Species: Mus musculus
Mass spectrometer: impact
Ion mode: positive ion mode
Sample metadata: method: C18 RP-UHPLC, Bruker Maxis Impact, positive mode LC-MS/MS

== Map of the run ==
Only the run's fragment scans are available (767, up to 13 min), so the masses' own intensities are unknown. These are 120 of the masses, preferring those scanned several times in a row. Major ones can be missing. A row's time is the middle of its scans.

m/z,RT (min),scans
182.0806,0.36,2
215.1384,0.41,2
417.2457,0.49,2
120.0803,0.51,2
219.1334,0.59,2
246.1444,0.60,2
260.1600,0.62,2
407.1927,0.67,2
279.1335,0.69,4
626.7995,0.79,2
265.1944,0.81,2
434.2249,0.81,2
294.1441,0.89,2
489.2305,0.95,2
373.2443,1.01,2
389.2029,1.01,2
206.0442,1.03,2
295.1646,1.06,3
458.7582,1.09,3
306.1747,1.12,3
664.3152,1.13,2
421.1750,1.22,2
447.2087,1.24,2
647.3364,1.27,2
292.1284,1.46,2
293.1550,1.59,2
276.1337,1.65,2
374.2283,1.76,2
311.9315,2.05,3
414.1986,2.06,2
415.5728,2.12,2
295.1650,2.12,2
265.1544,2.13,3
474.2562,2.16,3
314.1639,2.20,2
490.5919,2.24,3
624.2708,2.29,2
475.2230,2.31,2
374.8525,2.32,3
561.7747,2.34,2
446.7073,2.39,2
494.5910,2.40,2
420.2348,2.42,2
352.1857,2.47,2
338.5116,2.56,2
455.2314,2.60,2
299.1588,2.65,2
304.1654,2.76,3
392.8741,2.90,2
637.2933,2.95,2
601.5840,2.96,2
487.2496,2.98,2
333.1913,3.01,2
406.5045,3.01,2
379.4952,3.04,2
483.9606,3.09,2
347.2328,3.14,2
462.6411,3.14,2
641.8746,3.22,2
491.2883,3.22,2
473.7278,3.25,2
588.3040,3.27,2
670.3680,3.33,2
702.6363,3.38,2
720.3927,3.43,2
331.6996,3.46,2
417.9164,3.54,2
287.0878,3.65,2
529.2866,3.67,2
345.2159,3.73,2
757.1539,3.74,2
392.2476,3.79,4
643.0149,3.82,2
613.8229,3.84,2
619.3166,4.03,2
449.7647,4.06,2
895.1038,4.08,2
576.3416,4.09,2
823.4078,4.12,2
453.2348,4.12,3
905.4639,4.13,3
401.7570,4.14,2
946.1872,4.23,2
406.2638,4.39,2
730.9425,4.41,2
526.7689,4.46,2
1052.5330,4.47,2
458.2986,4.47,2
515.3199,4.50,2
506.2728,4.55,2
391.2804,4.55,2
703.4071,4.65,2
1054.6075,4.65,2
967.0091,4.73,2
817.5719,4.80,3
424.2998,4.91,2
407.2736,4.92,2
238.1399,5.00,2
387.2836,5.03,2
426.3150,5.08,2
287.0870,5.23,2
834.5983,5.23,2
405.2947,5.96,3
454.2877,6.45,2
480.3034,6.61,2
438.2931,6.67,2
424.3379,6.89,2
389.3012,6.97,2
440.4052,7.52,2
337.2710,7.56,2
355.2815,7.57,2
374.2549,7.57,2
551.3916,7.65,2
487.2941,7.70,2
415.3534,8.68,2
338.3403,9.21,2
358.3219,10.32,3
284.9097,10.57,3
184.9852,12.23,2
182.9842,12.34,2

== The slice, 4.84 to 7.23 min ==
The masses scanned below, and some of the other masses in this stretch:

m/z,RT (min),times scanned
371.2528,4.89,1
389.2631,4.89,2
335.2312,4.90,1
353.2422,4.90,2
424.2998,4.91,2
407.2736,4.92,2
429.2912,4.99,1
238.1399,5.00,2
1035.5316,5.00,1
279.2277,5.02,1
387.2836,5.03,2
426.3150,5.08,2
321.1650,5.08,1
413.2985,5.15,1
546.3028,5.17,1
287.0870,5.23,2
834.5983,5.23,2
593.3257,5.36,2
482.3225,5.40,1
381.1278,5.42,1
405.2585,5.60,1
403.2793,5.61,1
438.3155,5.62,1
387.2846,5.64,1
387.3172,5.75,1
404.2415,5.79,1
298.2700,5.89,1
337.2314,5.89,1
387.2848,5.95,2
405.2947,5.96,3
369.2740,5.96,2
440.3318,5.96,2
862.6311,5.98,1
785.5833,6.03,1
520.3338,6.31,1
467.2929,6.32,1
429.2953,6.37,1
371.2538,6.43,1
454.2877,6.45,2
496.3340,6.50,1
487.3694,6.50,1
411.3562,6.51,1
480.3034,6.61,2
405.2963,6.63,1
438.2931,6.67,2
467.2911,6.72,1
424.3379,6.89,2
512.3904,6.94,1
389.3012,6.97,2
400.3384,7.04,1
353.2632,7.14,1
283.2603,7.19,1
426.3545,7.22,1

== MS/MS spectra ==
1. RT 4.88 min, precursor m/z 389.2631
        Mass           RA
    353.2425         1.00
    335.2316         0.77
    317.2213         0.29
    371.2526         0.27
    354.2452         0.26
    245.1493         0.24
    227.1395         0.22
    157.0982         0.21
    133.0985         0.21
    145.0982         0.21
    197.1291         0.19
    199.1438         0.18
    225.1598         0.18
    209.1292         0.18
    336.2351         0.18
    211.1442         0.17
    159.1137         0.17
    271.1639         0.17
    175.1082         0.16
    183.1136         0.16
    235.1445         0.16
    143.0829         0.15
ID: Losses from the precursor: H2O to 371.2526, 2 H2O to 353.2425, 3 H2O to 335.2316.

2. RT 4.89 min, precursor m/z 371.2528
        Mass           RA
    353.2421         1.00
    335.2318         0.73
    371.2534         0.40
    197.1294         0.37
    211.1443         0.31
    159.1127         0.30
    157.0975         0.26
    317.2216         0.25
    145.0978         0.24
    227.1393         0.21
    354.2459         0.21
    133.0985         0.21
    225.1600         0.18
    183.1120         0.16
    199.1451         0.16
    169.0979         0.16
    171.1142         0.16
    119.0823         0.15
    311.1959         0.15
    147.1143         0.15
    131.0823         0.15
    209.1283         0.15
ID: Losses from the precursor: H2O to 353.2421, 2 H2O to 335.2318, 3 H2O to 317.2216. Candidate ion formulas, none certain: C22H36NaO3+, score 0.10.

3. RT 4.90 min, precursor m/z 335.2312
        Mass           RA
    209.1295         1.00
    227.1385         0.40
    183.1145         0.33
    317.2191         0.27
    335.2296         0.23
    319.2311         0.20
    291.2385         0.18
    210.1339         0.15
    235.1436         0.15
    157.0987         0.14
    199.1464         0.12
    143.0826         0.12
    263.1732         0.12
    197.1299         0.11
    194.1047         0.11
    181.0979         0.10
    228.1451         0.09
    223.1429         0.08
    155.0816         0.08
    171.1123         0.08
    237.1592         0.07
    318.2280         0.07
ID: Losses from the precursor: H2O to 317.2191. Candidate ion formulas, none certain: C19H31N2O3+, score 0.87. Top candidate: [M+H]+ of C19H30N2O3. If C19H31N2O3+: fragment formulas: 317.2191 C19H29N2O2+, 263.1732 C15H23N2O2+, 237.1592 C13H21N2O2+, 235.1436 C13H19N2O2+, 227.1385 C11H19N2O3+, 223.1429 C12H19N2O2+, 209.1295 C16H17+, 199.1464 C15H19+, 183.1145 C14H15+, 181.0979 C9H13N2O2+, 171.1123 C8H15N2O2+, 155.0816 C7H11N2O2+.

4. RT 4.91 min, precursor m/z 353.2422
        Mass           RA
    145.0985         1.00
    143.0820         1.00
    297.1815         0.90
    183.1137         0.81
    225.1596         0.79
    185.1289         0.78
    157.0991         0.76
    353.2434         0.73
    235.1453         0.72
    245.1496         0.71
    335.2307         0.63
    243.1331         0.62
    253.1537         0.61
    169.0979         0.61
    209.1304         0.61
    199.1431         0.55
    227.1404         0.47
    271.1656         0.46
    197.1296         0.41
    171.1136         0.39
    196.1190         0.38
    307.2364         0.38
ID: Losses from the precursor: H2O to 335.2307, CH2O2 to 307.2364.

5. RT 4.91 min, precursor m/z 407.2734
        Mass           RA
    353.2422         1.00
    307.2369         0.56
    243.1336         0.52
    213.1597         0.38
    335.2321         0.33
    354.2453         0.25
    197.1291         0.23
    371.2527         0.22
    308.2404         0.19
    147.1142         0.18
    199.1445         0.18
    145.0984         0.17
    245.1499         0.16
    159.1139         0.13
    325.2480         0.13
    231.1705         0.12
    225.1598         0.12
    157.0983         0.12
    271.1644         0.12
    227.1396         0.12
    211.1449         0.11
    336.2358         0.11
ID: Losses from the precursor: 2 H2O to 371.2527, 3 H2O to 353.2422.

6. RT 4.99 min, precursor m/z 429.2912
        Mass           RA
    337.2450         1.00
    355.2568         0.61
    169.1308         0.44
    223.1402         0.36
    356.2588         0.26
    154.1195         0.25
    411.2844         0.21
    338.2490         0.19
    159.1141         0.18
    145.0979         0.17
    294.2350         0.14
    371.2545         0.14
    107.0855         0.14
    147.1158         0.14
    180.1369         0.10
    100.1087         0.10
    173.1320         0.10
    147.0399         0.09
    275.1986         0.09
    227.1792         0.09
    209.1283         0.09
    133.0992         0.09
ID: Small ions: 173.1320 C13H17+, 107.0855 C8H11+.

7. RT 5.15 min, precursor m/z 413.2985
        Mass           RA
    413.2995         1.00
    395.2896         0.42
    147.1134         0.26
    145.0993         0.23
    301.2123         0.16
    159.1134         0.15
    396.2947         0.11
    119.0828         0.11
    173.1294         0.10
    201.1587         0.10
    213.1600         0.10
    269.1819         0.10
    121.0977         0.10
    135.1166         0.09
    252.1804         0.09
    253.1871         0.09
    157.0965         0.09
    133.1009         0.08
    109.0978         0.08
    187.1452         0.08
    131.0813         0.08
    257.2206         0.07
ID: Losses from the precursor: H2O to 395.2896. Small ions: 135.1166 C10H15+, 133.1009 C10H13+. Candidate ion formulas, none certain: C25H42NaO3+, score 0.38.

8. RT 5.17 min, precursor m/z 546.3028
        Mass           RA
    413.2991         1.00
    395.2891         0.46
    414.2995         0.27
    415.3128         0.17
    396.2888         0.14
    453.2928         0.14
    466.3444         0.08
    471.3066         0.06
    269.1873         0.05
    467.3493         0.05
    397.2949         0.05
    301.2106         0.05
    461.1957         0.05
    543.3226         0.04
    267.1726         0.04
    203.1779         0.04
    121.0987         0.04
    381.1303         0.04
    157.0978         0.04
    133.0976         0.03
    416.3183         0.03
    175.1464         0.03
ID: Candidate ion formulas, none certain: C28H45NNaO8+, score 0.14.

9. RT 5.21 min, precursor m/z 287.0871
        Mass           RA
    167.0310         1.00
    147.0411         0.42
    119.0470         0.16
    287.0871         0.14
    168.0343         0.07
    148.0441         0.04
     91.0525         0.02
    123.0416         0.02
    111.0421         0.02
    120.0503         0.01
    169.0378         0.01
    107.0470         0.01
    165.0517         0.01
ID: Not annotated.

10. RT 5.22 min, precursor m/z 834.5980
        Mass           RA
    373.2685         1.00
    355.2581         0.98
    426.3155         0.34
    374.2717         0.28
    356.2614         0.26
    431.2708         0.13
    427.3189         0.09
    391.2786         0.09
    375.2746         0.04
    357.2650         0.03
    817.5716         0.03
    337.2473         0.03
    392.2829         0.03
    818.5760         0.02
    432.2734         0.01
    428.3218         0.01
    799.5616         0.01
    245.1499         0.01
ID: Ion formula C48H84NO10+; adduct and structure open. Class: Steroids and steroid derivatives.
Peak formulas, by exact mass:
- 355.2581 C24H35O2+
- 373.2685 C24H37O3+
- 391.2786 C24H39O4+
- 431.2708 C33H35+

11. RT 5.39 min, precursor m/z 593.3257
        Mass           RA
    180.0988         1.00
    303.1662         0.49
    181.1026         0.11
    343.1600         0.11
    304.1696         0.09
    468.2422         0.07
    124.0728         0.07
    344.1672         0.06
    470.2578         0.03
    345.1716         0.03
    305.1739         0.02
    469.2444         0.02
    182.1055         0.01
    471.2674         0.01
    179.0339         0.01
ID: [M+H]+ of C33H44N4O6; best candidate, uncertain: Urobilinogen, CCC1=C(C)C(Cc2[nH]c(Cc3[nH]c(CC4NC(=O)C(C)=C4CC)c(C)c3CCC(=O)O)c(CCC(=O)O)c2C)NC1=O. Class: Tetrapyrroles and derivatives.
Peak formulas, by exact mass:
- 343.1600 C14H23N4O6+
Candidates for C33H44N4O6 [M+H]+, with the chance of each:
- Urobilinogen, CCC1=C(C)C(Cc2[nH]c(Cc3[nH]c(CC4NC(=O)C(C)=C4CC)c(C)c3CCC(=O)O)c(CCC(=O)O)c2C)NC1=O: 0.65
- CCC1=C(C)C(Cc2[nH]c(Cc3[nH]c(CC4NC(=O)C(CC)=C4C)c(C)c3CCC(=O)O)c(CCC(=O)O)c2C)NC1=O: 0.06
- not listed: 0.29

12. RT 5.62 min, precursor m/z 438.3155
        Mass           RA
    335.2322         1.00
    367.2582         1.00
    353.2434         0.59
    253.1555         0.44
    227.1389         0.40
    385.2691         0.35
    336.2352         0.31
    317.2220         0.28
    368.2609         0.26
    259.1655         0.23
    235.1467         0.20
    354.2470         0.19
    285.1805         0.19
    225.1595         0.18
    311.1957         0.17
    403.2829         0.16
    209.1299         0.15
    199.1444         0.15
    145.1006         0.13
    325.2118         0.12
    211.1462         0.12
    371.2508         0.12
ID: Small ions: 145.1006 C11H13+.

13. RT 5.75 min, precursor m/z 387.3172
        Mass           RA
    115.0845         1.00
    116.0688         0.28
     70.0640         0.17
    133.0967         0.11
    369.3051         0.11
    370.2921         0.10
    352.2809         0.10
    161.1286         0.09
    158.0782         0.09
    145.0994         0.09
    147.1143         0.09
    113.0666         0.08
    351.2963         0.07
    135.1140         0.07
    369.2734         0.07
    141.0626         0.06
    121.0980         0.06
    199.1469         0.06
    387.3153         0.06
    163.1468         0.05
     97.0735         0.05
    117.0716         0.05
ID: [M+H]+ of C21H42N2O4; a weak lead is 3-hydroxyhexadecanoyl ornithine, CCCCCCCCCCCCCC(O)CC(=O)NC(CCCN)C(=O)O or something close to it. Class: Carboxylic acids and derivatives.
Peak formulas, by exact mass:
- 70.0640 C4H8N+
- 115.0845 C5H11N2O+
- 116.0688 C5H10NO2+
- 133.0967 C5H13N2O2+
- 145.0994 C11H13+
- 161.1286 C7H17N2O2+
- 163.1468 C12H19+
- 199.1469 C15H19+
- 351.2963 C21H39N2O2+ loss of 2 H2O
- 352.2809 C21H38NO3+ loss of H2O + NH3
- 370.2921 C21H40NO4+ loss of NH3
- 387.3153 C21H43N2O4+ precursor

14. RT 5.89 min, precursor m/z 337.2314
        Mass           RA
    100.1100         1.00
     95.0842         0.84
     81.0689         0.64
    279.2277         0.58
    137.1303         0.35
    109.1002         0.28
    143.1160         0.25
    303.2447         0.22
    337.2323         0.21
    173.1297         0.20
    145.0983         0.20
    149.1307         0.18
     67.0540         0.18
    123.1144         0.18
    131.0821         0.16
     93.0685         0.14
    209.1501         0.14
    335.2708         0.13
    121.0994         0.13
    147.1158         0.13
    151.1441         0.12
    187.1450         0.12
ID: Losses from the precursor: H2S to 303.2447. Small ions: 67.0540 C5H7+.

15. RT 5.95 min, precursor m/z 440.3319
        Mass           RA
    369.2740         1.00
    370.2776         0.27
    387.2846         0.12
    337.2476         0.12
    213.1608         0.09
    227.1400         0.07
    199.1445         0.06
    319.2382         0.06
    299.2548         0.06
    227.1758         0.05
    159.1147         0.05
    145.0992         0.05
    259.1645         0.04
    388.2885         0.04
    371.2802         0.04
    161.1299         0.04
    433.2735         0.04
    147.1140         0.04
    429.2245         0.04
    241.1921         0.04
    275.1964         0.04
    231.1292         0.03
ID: [M+NH4]+ of C25H42O5; probably Cholic Acid, Methyl Ester, COC(=O)CCC(C)C1CCC2C3C(O)CC4CC(O)CCC4(C)C3CC(O)C12C or a near isomer. Class: Steroids and steroid derivatives.
Peak formulas, by exact mass:
- 145.0992 C11H13+
- 159.1147 C12H15+
- 213.1608 C16H21+
- 227.1400 C16H19O+
- 299.2548 C18H35O3+ loss of C7H11NO2
- 337.2476 C24H33O+
- 369.2740 C25H37O2+
- 387.2846 C25H39O3+ loss of 2 H2O + NH3
Candidates for C25H42O5 [M+NH4]+, with the chance of each:
- Cholic Acid, Methyl Ester, COC(=O)CCC(C)C1CCC2C3C(O)CC4CC(O)CCC4(C)C3CC(O)C12C: 0.27
- CC(CC(C)C1CCC2C3C(O)CC4CC(O)CCC4(C)C3CC(O)C12C)C(=O)O: 0.06
- COC(=O)CCC(C)C1CC(O)C2C3C(O)CC4CC(O)CCC4(C)C3CCC12C: 0.03
- not listed: 0.64

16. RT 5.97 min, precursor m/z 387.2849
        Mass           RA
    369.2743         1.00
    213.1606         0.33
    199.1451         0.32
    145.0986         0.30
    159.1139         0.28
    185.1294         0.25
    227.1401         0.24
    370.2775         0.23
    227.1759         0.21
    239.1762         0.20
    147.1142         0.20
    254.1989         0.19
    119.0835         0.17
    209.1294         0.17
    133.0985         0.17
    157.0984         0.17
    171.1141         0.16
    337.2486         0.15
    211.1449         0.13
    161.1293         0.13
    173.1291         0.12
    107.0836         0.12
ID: Comes out with scan 15, and together they fit one molecule, C25H42O5, as [M+NH4]+ there and [M+H-2H2O]+ here. That would make the ion C25H39O3+.

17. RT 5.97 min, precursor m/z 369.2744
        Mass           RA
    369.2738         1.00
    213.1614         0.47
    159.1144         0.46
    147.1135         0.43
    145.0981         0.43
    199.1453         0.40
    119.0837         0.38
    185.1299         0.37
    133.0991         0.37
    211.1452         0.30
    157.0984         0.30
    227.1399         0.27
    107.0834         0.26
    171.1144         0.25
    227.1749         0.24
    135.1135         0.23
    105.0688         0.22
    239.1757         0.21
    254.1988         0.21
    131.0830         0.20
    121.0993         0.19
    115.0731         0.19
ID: Likely formula C25H40O4 ([M+H-2H2O]+, ion C25H37O2+).

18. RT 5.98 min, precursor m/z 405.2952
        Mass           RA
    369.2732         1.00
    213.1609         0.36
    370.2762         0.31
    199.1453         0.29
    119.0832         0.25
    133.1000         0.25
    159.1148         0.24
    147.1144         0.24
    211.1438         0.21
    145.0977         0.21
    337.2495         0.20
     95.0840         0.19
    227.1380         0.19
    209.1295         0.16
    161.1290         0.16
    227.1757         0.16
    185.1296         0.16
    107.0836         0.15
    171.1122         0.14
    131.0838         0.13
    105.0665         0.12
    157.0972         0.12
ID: Elutes with scan 17, and the two masses fit one molecule, C25H40O4, as [M+H-2H2O]+ there and [M+H]+ here. That would make the ion C25H41O4+.

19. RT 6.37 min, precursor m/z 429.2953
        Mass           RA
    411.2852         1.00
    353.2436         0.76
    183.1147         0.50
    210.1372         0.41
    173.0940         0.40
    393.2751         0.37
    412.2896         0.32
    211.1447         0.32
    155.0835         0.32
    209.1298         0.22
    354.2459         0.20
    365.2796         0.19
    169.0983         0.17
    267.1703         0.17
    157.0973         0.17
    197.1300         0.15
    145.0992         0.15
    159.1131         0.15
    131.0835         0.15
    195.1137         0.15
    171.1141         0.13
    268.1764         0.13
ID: Ion formula C27H41O4+; adduct and structure open. Class: Steroids and steroid derivatives.
Peak formulas, by exact mass:
- 131.0835 C10H11+
- 145.0992 C11H13+
- 155.0835 C12H11+
- 173.0940 C12H13O+
- 183.1147 C14H15+
- 197.1300 C15H17+
- 209.1298 C16H17+
- 353.2436 C24H33O2+ loss of C3H8O2
- 365.2796 C26H37O+ loss of CH2O2 + H2O
- 393.2751 C27H37O2+ loss of 2 H2O
- 411.2852 C27H39O3+ loss of H2O

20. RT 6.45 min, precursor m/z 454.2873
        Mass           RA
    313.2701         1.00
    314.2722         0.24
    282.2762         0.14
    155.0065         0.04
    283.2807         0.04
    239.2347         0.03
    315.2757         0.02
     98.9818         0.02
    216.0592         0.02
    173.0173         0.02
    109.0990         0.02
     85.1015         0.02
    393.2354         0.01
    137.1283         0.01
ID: Tentatively the lipid LPE 16:0 (C21H44NO7P, [M+H]+).
Peak formulas, by exact mass:
- 282.2762 C18H36NO+ loss of C3H9O6P
- 313.2701 C19H37O3+ loss of C2H8NO4P

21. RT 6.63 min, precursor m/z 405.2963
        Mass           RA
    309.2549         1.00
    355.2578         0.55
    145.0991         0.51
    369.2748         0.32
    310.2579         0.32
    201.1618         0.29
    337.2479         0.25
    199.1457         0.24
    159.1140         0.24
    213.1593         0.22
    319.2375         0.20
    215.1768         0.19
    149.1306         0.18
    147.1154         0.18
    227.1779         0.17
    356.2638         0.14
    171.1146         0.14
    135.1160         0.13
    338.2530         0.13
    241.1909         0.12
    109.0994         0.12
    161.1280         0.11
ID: [M+H]+ of methyl (3alpha)-3-hydroxy-12-oxocholan-24-oate (C25H40O4); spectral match. COC(=O)CCC(C)C1CCC2C3CCC4CC(O)CCC4(C)C3CC(=O)C12C A positional isomer or stereoisomer could give the same spectrum. Belongs to Lipids and lipid-like molecules / Steroids and steroid derivatives.
Peak formulas, by exact mass:
- 109.0994 C8H13+
- 135.1160 C10H15+
- 145.0991 C11H13+
- 147.1154 C11H15+
- 149.1306 C11H17+
- 171.1146 C13H15+
- 199.1457 C15H19+
- 201.1618 C15H21+
- 215.1768 C16H23+ loss of C9H18O4
- 227.1779 C17H23+ loss of C8H18O4
- 309.2549 C23H33+
- 319.2375 C24H31+
- 337.2479 C24H33O+
- 355.2578 C24H35O2+
- 369.2748 C25H37O2+ loss of 2 H2O

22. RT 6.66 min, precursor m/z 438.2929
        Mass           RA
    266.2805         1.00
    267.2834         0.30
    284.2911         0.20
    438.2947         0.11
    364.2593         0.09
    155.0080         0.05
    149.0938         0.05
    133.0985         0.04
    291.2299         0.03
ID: Tentatively the lipid LPE O-16:1 (C21H44NO6P, [M+H]+). This scan alone may not settle the call.
Peak formulas, by exact mass:
- 149.0938 C10H13O+
- 155.0080 C3H8O5P+
- 266.2805 C18H36N+ loss of C3H9O6P
- 284.2911 C18H38NO+ loss of C3H7O5P
- 364.2593 C18H39NO4P+ loss of C3H6O2
- 438.2947 C21H45NO6P+ precursor

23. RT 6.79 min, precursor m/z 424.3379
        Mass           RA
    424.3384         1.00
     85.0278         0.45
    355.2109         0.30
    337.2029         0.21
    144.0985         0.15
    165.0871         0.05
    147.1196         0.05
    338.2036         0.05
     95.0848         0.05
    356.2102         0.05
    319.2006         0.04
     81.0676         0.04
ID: Tentative composition C25H46NO4+. This scan alone may not settle the call.

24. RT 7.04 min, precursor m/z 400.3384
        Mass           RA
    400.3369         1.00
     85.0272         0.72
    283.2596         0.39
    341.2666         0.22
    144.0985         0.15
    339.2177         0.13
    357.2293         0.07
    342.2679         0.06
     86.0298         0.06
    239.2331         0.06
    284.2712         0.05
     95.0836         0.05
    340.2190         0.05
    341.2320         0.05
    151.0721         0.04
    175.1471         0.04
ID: Ion formula C23H46NO4+; adduct and structure open.
Peak formulas, by exact mass:
- 85.0272 C4H5O2+
- 95.0836 C7H11+
- 175.1471 C13H19+
- 283.2596 C18H35O2+ loss of C5H11NO2
- 341.2666 C20H37O4+ loss of C3H9N
- 400.3369 C23H46NO4+ precursor

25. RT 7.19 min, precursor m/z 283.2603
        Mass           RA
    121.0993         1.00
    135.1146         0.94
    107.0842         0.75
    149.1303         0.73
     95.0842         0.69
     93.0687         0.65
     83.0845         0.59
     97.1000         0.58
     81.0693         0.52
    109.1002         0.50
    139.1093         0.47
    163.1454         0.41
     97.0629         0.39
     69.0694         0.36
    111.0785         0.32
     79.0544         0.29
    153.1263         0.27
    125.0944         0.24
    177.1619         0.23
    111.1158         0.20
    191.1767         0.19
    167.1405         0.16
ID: Level 3: related to the [M+H]+ ion of Lactobacillic acid, CCCCCCC1CC1CCCCCCCCCC(=O)O, with -CH2 (-14.0157 Da). That gives C18H34O2 ([M+H]+). Likely change: one CH2 fewer (demethylated form or lower homolog). The scaffold is a hypothesis.
Peak formulas, by exact mass:
- 69.0694 C5H9+
- 79.0544 C6H7+
- 81.0693 C6H9+
- 83.0845 C6H11+
- 93.0687 C7H9+
- 95.0842 C7H11+ loss of C11H24O2
- 97.0629 C6H9O+ loss of C12H26O
- 97.1000 C7H13+ loss of C11H22O2
- 107.0842 C8H11+
- 109.1002 C8H13+ loss of C10H22O2
- 111.0785 C7H11O+ loss of C11H24O
- 111.1158 C8H15+ loss of C10H20O2
- 121.0993 C9H13+
- 125.0944 C8H13O+ loss of C10H22O
- 135.1146 C10H15+
- 149.1303 C11H17+
- 153.1263 C10H17O+ loss of C8H18O

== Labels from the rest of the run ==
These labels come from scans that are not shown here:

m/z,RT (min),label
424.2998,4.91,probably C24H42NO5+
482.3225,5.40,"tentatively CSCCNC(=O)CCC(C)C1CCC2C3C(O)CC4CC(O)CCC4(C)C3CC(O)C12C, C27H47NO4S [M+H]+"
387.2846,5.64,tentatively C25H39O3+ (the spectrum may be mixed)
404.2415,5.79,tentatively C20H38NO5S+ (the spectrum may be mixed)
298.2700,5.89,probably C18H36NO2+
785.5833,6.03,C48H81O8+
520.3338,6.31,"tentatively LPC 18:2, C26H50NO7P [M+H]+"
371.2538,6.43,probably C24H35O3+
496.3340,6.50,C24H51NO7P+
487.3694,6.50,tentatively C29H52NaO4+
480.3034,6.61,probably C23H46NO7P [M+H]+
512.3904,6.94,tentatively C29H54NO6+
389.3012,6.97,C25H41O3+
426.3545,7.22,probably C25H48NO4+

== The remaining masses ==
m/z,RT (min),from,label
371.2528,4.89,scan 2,unknown
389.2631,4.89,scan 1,unknown
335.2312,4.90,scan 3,unknown
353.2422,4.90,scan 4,unknown
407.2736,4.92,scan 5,unknown
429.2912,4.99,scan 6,unknown
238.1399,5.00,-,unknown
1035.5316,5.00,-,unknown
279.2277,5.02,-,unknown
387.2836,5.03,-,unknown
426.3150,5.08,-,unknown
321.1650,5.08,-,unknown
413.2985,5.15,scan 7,unknown
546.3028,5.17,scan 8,unknown
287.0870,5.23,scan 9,unknown
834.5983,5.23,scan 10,C48H84NO10+
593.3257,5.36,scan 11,"tentatively Urobilinogen, C33H44N4O6 [M+H]+"
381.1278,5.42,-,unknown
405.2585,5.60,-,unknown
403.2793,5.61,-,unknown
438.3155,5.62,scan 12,unknown
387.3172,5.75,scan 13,"tentatively 3-hydroxyhexadecanoyl ornithine or an isomer, C21H42N2O4 [M+H]+"
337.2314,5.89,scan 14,unknown
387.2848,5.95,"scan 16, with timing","probably [M+H-2H2O]+ of the molecule that gives 440.3318 (likely Cholic Acid, Methyl Ester or an isomer)"
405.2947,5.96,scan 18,probably C25H41O4+
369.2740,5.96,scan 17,probably C25H40O4 [M+H-2H2O]+
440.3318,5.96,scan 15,"likely Cholic Acid, Methyl Ester or an isomer, C25H42O5 [M+NH4]+"
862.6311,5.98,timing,"probably [2M+NH4]+ of the molecule that gives 440.3318 (likely Cholic Acid, Methyl Ester or an isomer)"
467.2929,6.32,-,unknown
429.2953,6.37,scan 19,C27H41O4+
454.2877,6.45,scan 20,"tentatively LPE 16:0, C21H44NO7P [M+H]+"
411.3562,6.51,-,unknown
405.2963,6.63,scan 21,"putatively methyl (3alpha)-3-hydroxy-12-oxocholan-24-oate, C25H40O4 [M+H]+"
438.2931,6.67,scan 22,"tentatively LPE O-16:1, C21H44NO6P [M+H]+"
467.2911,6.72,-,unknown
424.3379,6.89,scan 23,tentatively C25H46NO4+
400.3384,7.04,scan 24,C23H46NO4+
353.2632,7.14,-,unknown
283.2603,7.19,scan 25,probably C18H34O2 [M+H]+

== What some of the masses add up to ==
- At 5.96 min, 3 masses probably come from one molecule, likely Cholic Acid, Methyl Ester or an isomer (C25H42O5): 440.3318 [M+NH4]+, 387.2848 [M+H-2H2O]+ and 862.6311 [2M+NH4]+.